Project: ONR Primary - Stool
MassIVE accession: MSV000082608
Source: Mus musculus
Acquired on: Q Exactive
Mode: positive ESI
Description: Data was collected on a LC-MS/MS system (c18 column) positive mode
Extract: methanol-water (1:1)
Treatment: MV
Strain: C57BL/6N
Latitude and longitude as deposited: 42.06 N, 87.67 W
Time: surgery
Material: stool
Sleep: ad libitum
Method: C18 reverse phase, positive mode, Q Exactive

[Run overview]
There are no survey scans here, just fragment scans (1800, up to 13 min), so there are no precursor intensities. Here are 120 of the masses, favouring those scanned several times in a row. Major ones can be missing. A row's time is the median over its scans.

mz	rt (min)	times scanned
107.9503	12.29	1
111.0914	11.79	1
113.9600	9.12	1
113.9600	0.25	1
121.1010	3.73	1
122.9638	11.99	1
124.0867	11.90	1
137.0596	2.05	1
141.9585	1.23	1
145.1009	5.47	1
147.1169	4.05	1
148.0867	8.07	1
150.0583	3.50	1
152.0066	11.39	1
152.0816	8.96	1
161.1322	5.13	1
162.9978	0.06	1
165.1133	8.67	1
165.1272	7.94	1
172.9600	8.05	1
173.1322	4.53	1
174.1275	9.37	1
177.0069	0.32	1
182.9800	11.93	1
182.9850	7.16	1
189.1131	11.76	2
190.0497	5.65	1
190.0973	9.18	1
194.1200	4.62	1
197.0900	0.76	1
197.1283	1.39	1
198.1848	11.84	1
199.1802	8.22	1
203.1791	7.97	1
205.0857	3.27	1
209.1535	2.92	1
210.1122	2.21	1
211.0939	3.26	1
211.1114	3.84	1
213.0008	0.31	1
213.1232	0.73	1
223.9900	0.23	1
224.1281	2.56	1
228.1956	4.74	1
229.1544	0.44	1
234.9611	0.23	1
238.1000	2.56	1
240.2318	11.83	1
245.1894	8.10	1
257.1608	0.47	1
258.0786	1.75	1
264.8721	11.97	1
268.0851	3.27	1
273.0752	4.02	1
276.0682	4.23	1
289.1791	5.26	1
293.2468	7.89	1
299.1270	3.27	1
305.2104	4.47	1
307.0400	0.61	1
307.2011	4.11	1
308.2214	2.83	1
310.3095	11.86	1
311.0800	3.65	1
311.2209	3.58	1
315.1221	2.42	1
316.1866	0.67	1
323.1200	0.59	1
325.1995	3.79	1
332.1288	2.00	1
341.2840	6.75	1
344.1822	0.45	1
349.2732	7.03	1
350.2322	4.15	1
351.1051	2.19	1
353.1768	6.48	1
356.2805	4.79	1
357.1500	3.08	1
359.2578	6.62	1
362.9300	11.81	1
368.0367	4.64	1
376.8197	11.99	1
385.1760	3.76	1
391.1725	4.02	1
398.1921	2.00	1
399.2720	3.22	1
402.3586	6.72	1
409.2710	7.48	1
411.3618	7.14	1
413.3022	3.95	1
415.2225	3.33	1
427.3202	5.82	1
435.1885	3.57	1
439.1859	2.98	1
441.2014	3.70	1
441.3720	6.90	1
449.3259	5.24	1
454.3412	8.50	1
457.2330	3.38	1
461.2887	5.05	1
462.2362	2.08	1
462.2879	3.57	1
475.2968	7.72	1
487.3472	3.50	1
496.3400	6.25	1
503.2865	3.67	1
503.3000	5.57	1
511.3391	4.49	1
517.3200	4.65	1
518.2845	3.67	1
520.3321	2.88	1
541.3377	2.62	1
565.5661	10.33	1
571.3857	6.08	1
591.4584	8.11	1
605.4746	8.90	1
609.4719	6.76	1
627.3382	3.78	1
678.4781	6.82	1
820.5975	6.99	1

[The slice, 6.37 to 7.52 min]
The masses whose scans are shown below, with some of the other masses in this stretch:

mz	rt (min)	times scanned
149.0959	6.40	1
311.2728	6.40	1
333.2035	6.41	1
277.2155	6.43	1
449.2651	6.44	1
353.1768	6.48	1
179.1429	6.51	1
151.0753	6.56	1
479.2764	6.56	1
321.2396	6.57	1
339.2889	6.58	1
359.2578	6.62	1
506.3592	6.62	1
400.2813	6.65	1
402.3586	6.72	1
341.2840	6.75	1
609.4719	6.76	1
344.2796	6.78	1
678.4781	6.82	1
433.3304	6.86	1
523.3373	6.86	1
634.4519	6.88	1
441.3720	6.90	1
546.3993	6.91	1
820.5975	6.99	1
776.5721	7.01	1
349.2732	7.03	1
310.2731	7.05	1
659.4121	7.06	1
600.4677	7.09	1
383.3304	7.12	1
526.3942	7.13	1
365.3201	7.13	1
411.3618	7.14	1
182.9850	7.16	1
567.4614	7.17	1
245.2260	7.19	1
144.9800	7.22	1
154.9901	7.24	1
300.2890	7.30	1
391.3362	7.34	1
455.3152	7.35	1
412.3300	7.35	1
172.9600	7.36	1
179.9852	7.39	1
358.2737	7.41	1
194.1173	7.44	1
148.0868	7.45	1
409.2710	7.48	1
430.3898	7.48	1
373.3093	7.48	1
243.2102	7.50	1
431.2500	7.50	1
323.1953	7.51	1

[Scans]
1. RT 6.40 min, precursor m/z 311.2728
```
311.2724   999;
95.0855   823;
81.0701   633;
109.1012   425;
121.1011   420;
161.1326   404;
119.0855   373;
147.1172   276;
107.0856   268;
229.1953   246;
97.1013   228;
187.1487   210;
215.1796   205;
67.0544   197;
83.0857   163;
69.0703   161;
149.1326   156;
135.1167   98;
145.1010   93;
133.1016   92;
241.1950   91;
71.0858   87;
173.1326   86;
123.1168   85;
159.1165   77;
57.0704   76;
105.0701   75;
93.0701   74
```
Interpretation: Formula only (level 4): ion C23H35+; adduct uncertain.
Fragment ions: 57.0704 C4H9+; 67.0544 C5H7+; 69.0703 C5H9+; 71.0858 C5H11+; 81.0701 C6H9+; 83.0857 C6H11+; 93.0701 C7H9+; 95.0855 C7H11+; 97.1013 C7H13+; 105.0701 C8H9+; 107.0856 C8H11+; 109.1012 C8H13+; 119.0855 C9H11+; 121.1011 C9H13+; 123.1168 C9H15+; 133.1016 C10H13+; 135.1167 C10H15+; 145.1010 C11H13+; 147.1172 C11H15+; 149.1326 C11H17+; 159.1165 C12H15+; 161.1326 C12H17+; 173.1326 C13H17+; 187.1487 C14H19+; 215.1796 C16H23+ (loss of C7H12); 229.1953 C17H25+ (loss of C6H10); 241.1950 C18H25+ (loss of C5H10); 311.2724 C23H35+ precursor

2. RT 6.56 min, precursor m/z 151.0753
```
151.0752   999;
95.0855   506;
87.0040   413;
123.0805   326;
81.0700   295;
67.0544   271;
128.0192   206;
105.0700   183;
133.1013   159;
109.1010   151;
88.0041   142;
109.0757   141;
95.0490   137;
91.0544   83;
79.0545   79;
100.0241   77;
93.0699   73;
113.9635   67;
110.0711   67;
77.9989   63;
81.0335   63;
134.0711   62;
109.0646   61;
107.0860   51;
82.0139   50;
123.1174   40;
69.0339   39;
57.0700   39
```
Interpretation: The ion is C9H11O2+. This scan alone may not settle the call.
Fragment ions: 67.0544 C5H7+ (loss of C4H4O2); 69.0339 C4H5O+ (loss of C5H6O); 79.0545 C6H7+ (loss of C3H4O2); 81.0335 C5H5O+ (loss of C4H6O); 81.0700 C6H9+ (loss of C3H2O2); 91.0544 C7H7+ (loss of C2H4O2); 93.0699 C7H9+ (loss of C2H2O2); 95.0490 C6H7O+ (loss of C3H4O); 95.0855 C7H11+ (loss of C2O2); 105.0700 C8H9+ (loss of CH2O2); 107.0860 C8H11+ (loss of CO2); 109.0646 C7H9O+ (loss of C2H2O); 123.0805 C8H11O+ (loss of CO); 151.0752 C9H11O2+ precursor

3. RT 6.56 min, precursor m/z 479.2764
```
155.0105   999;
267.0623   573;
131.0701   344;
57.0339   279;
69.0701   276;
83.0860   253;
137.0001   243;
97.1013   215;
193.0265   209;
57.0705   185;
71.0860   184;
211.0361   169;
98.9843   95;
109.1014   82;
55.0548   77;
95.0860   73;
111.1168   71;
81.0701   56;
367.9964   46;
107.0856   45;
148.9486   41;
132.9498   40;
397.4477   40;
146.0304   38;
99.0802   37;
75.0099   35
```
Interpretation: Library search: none. Formula candidates: C23H44O8P+ 0.65; C28H40NaO5+ 0.09. If right, neutral C23H43O8P, [M+H]+. Under C23H44O8P+: fragments: 267.0623 C9H16O7P+, 211.0361 C6H12O6P+, 193.0265 C6H10O5P+, 155.0105 C3H8O5P+, 137.0001 C3H6O4P+, 131.0701 C6H11O3+, 111.1168 C8H15+, 109.1014 C8H13+, 107.0856 C8H11+, 98.9843 H4O4P+, 97.1013 C7H13+, 95.0860 C7H11+, 83.0860 C6H11+, 81.0701 C6H9+, 71.0860 C5H11+, 69.0701 C5H9+, 57.0705 C4H9+, 57.0339 C3H5O+, 55.0548 C4H7+.

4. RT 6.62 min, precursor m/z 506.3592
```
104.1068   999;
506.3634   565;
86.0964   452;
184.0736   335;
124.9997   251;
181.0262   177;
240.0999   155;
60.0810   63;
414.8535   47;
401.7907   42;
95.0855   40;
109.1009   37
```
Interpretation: [M+H]+ of LPC O-18:2, C26H52NO6P; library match, given at the level the spectrum supports. Class: ether lysophosphatidylcholine.
Fragment ions: 86.0964 C5H12N+; 95.0855 C7H11+; 104.1068 C5H14NO+; 124.9997 C2H6O4P+; 181.0262 C5H10O5P+; 184.0736 C5H15NO4P+; 240.0999 C8H19NO5P+; 506.3634 C26H53NO6P+ precursor

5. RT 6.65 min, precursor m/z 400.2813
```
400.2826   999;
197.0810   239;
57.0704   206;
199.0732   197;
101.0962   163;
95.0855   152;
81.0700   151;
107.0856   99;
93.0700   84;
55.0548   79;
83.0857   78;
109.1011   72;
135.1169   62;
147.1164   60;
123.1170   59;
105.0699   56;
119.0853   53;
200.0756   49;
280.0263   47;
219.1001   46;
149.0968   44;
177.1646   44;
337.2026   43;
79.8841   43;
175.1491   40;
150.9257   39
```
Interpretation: Ion C23H39NNaO3+, likely [M+Na]+ of C23H39NO3; structure open. This ion alone may not settle the call.
Fragment ions: 55.0548 C4H7+; 57.0704 C4H9+; 81.0700 C6H9+; 83.0857 C6H11+; 93.0700 C7H9+; 95.0855 C7H11+; 101.0962 C6H13O+; 105.0699 C8H9+; 107.0856 C8H11+; 109.1011 C8H13+; 119.0853 C9H11+; 123.1170 C9H15+; 135.1169 C10H15+; 147.1164 C11H15+; 149.0968 C10H13O+; 177.1646 C13H21+; 199.0732 C11H12NaO2+; 400.2826 C23H39NNaO3+ precursor

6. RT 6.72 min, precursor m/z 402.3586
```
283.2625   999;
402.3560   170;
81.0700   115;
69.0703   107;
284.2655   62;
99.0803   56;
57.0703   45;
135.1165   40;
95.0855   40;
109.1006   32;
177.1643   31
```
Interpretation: The ion is C23H48NO4+.
Possible structures for C23H48NO4 [M]+ (probability): 2-hexadecanoyloxyethyl-bis(2-hydroxyethyl)-methylazanium, CCCCCCCCCCCCCCCC(=O)OCC[N+](C)(CCO)CCO 0.37; other 0.63
Fragment ions: 57.0703 C4H9+; 69.0703 C5H9+; 81.0700 C6H9+; 99.0803 C6H11O+; 135.1165 C10H15+; 283.2625 C18H35O2+; 402.3560 C23H48NO4+ precursor

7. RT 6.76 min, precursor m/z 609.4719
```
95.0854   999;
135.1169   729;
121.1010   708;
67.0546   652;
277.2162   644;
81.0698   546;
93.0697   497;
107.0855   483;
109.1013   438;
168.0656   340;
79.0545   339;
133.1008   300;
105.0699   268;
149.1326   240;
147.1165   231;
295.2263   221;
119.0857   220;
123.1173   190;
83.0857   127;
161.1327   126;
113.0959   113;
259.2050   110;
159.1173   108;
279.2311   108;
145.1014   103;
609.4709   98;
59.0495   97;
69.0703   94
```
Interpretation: Formula C36H64O7 ([M+H]+), rings plus double bonds: 5. No structure assigned.
Fragment ions: 59.0495 C3H7O+; 67.0546 C5H7+; 69.0703 C5H9+; 79.0545 C6H7+; 81.0698 C6H9+; 83.0857 C6H11+; 93.0697 C7H9+; 95.0854 C7H11+; 105.0699 C8H9+; 107.0855 C8H11+; 109.1013 C8H13+; 113.0959 C7H13O+; 119.0857 C9H11+; 121.1010 C9H13+; 123.1173 C9H15+; 133.1008 C10H13+; 135.1169 C10H15+; 145.1014 C11H13+; 147.1165 C11H15+; 149.1326 C11H17+; 159.1173 C12H15+; 161.1327 C12H17+; 259.2050 C18H27O+; 277.2162 C18H29O2+; 279.2311 C18H31O2+; 295.2263 C18H31O3+; 609.4709 C36H65O7+ precursor

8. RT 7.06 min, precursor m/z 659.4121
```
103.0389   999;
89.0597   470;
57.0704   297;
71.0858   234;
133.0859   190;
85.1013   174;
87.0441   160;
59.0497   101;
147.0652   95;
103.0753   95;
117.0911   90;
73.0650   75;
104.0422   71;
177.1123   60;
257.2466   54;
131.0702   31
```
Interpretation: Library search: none. Formula candidates: C31H64O12P+ 0.20; C36H60NaO9+ 0.16; C38H59O9+ 0.09. Low-mass fragments fit 147.0652 C6H11O4+, 133.0859 C6H13O3+, 117.0911 C6H13O2+, 103.0753 C5H11O2+, 103.0389 C4H7O3+, 89.0597 C4H9O2+, 87.0441 C4H7O2+, 85.1013 C6H13+, 73.0650 C4H9O+, 71.0858 C5H11+, 59.0497 C3H7O+, 57.0704 C4H9+. Often a marker: 133.0859 (polyethylene glycol unit), 89.0597 (polyethylene glycol unit); isomers are possible.

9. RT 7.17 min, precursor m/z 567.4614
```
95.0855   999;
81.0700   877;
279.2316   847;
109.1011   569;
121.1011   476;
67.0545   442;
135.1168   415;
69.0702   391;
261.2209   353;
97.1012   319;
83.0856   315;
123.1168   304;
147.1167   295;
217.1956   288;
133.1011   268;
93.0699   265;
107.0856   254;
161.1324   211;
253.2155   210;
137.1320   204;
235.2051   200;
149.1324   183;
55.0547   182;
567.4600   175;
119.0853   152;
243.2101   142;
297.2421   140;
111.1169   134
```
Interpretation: Ion formula probably C34H63O6+.
Fragment ions: 55.0547 C4H7+; 67.0545 C5H7+; 69.0702 C5H9+; 81.0700 C6H9+; 83.0856 C6H11+; 93.0699 C7H9+; 95.0855 C7H11+; 97.1012 C7H13+; 107.0856 C8H11+; 109.1011 C8H13+; 111.1169 C8H15+; 119.0853 C9H11+; 121.1011 C9H13+; 123.1168 C9H15+; 133.1011 C10H13+; 135.1168 C10H15+; 137.1320 C10H17+; 147.1167 C11H15+; 149.1324 C11H17+; 161.1324 C12H17+; 217.1956 C16H25+; 235.2051 C16H27O+; 243.2101 C18H27+; 253.2155 C16H29O2+; 261.2209 C18H29O+; 279.2316 C18H31O2+; 297.2421 C18H33O3+; 567.4600 C34H63O6+ precursor

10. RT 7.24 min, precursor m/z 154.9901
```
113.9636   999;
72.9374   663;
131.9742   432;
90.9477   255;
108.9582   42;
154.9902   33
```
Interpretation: Reads as inorganic or metal-containing ion.

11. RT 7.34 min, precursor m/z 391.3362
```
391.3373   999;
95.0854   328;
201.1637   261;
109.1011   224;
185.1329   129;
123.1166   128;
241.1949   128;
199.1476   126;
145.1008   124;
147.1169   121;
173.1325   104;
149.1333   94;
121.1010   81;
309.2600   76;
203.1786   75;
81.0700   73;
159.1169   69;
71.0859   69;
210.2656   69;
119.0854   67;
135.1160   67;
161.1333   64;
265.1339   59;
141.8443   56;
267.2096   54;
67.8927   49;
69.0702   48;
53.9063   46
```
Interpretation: Ion formula probably C29H43+. This ion alone may not settle the call.
Fragment ions: 69.0702 C5H9+; 71.0859 C5H11+; 81.0700 C6H9+; 95.0854 C7H11+; 109.1011 C8H13+; 119.0854 C9H11+; 121.1010 C9H13+; 123.1166 C9H15+; 135.1160 C10H15+; 145.1008 C11H13+; 147.1169 C11H15+; 149.1333 C11H17+; 159.1169 C12H15+; 161.1333 C12H17+; 173.1325 C13H17+; 185.1329 C14H17+; 199.1476 C15H19+; 201.1637 C15H21+; 203.1786 C15H23+; 241.1949 C18H25+; 267.2096 C20H27+; 391.3373 C29H43+ precursor

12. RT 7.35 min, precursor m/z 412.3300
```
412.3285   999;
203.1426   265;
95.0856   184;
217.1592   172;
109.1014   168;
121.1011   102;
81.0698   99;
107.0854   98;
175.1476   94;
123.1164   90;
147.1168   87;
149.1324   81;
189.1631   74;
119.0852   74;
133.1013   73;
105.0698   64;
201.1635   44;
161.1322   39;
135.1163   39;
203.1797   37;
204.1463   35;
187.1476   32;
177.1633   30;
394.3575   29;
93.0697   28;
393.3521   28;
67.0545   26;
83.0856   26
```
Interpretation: Ion formula probably C28H43O2+. What was isolated is the M+1 isotope of that ion.

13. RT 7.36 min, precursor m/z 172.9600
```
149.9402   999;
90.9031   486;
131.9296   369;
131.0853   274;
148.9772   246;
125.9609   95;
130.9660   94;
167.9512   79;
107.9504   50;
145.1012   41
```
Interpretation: Reads as inorganic or metal-containing ion.

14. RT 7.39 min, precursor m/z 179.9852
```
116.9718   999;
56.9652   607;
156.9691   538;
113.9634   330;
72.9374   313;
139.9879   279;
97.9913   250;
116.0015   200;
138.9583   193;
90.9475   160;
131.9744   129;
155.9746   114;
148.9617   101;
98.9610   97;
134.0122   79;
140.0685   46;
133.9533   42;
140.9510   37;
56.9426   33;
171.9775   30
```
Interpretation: Reads as inorganic or metal-containing ion.

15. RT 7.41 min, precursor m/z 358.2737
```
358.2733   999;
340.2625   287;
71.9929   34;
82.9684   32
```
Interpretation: Ion formula probably C23H36NO2+.
Possible structures for C23H35NO2 [M+H]+ (probability): 2-(12-hydroxy-12-methyltridecyl)-1H-quinolin-4-one, CC(C)(O)CCCCCCCCCCCc1cc(=O)c2ccccc2[nH]1 0.12; C=C1C(=O)C23CCC1CC2C12CCCC(C)(CN(CCC)C1)C2CC3O 0.03; other 0.85
Fragment ions: 340.2625 C23H34NO+ (loss of H2O); 358.2733 C23H36NO2+ precursor

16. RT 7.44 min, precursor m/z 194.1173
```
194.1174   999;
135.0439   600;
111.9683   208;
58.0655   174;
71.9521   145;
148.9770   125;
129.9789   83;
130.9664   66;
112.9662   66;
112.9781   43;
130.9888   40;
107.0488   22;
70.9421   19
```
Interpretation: [M]+ of C11H16NO2; best candidate, uncertain: (4-carboxyphenyl)methyl-trimethylazanium, C[N+](C)(C)Cc1ccc(C(=O)O)cc1.
Possible structures for C11H16NO2 [M]+ (probability): (4-carboxyphenyl)methyl-trimethylazanium, C[N+](C)(C)Cc1ccc(C(=O)O)cc1 0.53; other 0.47
Fragment ions: 58.0655 C3H8N+; 135.0439 C8H7O2+ (loss of C3H9N); 194.1174 C11H16NO2+ precursor

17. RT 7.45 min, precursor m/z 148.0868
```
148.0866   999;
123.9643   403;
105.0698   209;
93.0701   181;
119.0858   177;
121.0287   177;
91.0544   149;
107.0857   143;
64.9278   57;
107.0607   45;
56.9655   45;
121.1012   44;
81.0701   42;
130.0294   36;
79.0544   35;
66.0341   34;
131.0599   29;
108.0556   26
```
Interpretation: Ion formula probably C8H10N3+.

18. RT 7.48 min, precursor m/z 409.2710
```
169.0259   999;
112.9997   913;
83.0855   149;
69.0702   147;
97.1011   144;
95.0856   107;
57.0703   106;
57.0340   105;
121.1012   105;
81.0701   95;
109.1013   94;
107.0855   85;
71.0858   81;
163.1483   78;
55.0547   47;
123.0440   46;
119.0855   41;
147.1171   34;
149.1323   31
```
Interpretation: Ion C20H42O6P+, likely [M+H]+ of C20H41O6P; structure open.
Possible structures for C20H41O6P [M+H]+ (probability): CCCCCCCCCCCCCCCC1OCC(COP(=O)(O)OC)O1 (in silico) 0.19; other 0.81
Fragment ions: 55.0547 C4H7+; 57.0340 C3H5O+; 57.0703 C4H9+; 69.0702 C5H9+; 71.0858 C5H11+; 81.0701 C6H9+; 83.0855 C6H11+; 95.0856 C7H11+; 97.1011 C7H13+; 107.0855 C8H11+; 109.1013 C8H13+; 112.9997 CH6O4P+; 119.0855 C9H11+; 121.1012 C9H13+; 123.0440 C7H7O2+; 163.1483 C12H19+; 169.0259 C4H10O5P+

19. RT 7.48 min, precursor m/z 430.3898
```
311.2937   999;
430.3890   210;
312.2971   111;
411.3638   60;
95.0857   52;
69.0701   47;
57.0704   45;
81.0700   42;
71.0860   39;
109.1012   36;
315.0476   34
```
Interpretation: Tentatively bis(2-hydroxyethyl)-methyl-(2-octadecanoyloxyethyl)azanium, CCCCCCCCCCCCCCCCCC(=O)OCC[N+](C)(CCO)CCO or a related isomer (C25H52NO4, [M]+).
Fragment ions: 57.0704 C4H9+; 69.0701 C5H9+; 81.0700 C6H9+; 95.0857 C7H11+; 311.2937 C20H39O2+; 430.3890 C25H52NO4+ precursor

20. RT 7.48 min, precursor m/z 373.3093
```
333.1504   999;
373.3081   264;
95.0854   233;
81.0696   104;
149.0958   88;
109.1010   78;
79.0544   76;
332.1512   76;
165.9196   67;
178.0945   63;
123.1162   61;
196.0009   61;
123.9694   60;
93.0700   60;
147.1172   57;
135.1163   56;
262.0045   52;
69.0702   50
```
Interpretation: Ion formula probably C25H41O2+. This ion alone may not settle the call. Some main peaks are unassigned, so the spectrum may be mixed.

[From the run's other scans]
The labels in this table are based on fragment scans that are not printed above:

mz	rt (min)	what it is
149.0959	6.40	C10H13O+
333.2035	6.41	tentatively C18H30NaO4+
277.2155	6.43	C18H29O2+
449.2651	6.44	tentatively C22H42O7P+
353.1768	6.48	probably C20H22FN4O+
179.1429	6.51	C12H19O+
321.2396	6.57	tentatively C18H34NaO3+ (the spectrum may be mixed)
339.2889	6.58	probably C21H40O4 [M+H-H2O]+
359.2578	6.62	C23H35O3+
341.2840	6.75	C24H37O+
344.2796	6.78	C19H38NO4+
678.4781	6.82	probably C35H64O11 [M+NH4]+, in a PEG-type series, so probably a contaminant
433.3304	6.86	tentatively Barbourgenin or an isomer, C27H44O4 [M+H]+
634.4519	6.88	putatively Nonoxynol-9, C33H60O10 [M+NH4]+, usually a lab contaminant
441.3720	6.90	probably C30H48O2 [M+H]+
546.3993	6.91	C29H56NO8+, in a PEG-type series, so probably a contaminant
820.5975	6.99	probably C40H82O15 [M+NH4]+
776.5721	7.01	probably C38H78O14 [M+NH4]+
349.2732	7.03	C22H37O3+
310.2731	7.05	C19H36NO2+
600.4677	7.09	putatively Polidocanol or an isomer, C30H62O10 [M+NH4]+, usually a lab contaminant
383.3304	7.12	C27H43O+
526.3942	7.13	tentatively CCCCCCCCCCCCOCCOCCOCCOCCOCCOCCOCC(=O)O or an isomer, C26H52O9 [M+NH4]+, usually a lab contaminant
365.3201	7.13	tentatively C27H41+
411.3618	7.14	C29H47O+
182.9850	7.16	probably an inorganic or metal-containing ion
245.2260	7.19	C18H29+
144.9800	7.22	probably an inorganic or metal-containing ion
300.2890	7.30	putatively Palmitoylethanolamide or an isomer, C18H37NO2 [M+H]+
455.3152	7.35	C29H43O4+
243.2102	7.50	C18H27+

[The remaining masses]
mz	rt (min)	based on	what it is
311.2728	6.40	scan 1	C23H35+
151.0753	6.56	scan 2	probably C9H11O2+
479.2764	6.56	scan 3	unlabelled
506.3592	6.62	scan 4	putatively LPC O-18:2, C26H52NO6P [M+H]+
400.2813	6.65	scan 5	probably C23H39NO3 [M+Na]+
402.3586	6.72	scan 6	C23H48NO4+
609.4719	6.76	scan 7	probably C36H64O7 [M+H]+
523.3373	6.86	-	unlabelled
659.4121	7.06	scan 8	unlabelled
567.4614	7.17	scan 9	tentatively C34H63O6+
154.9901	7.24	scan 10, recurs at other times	probably an inorganic or metal-containing ion (perhaps background, or a peak's tail)
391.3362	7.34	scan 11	tentatively C29H43+
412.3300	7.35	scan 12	perhaps an isotope peak of C28H43O2+
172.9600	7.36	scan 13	probably an inorganic or metal-containing ion
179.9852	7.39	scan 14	probably an inorganic or metal-containing ion
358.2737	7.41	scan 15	tentatively C23H36NO2+
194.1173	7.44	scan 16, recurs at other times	tentatively (4-carboxyphenyl)methyl-trimethylazanium, C11H16NO2 [M]+, usually a lab contaminant (perhaps background, or a peak's tail)
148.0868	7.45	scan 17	tentatively C8H10N3+
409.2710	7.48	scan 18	probably C20H41O6P [M+H]+
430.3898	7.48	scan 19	tentatively bis(2-hydroxyethyl)-methyl-(2-octadecanoyloxyethyl)azanium or an isomer, C25H52NO4 [M]+, usually a lab contaminant
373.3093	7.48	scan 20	tentatively C25H41O2+ (the spectrum may be mixed)
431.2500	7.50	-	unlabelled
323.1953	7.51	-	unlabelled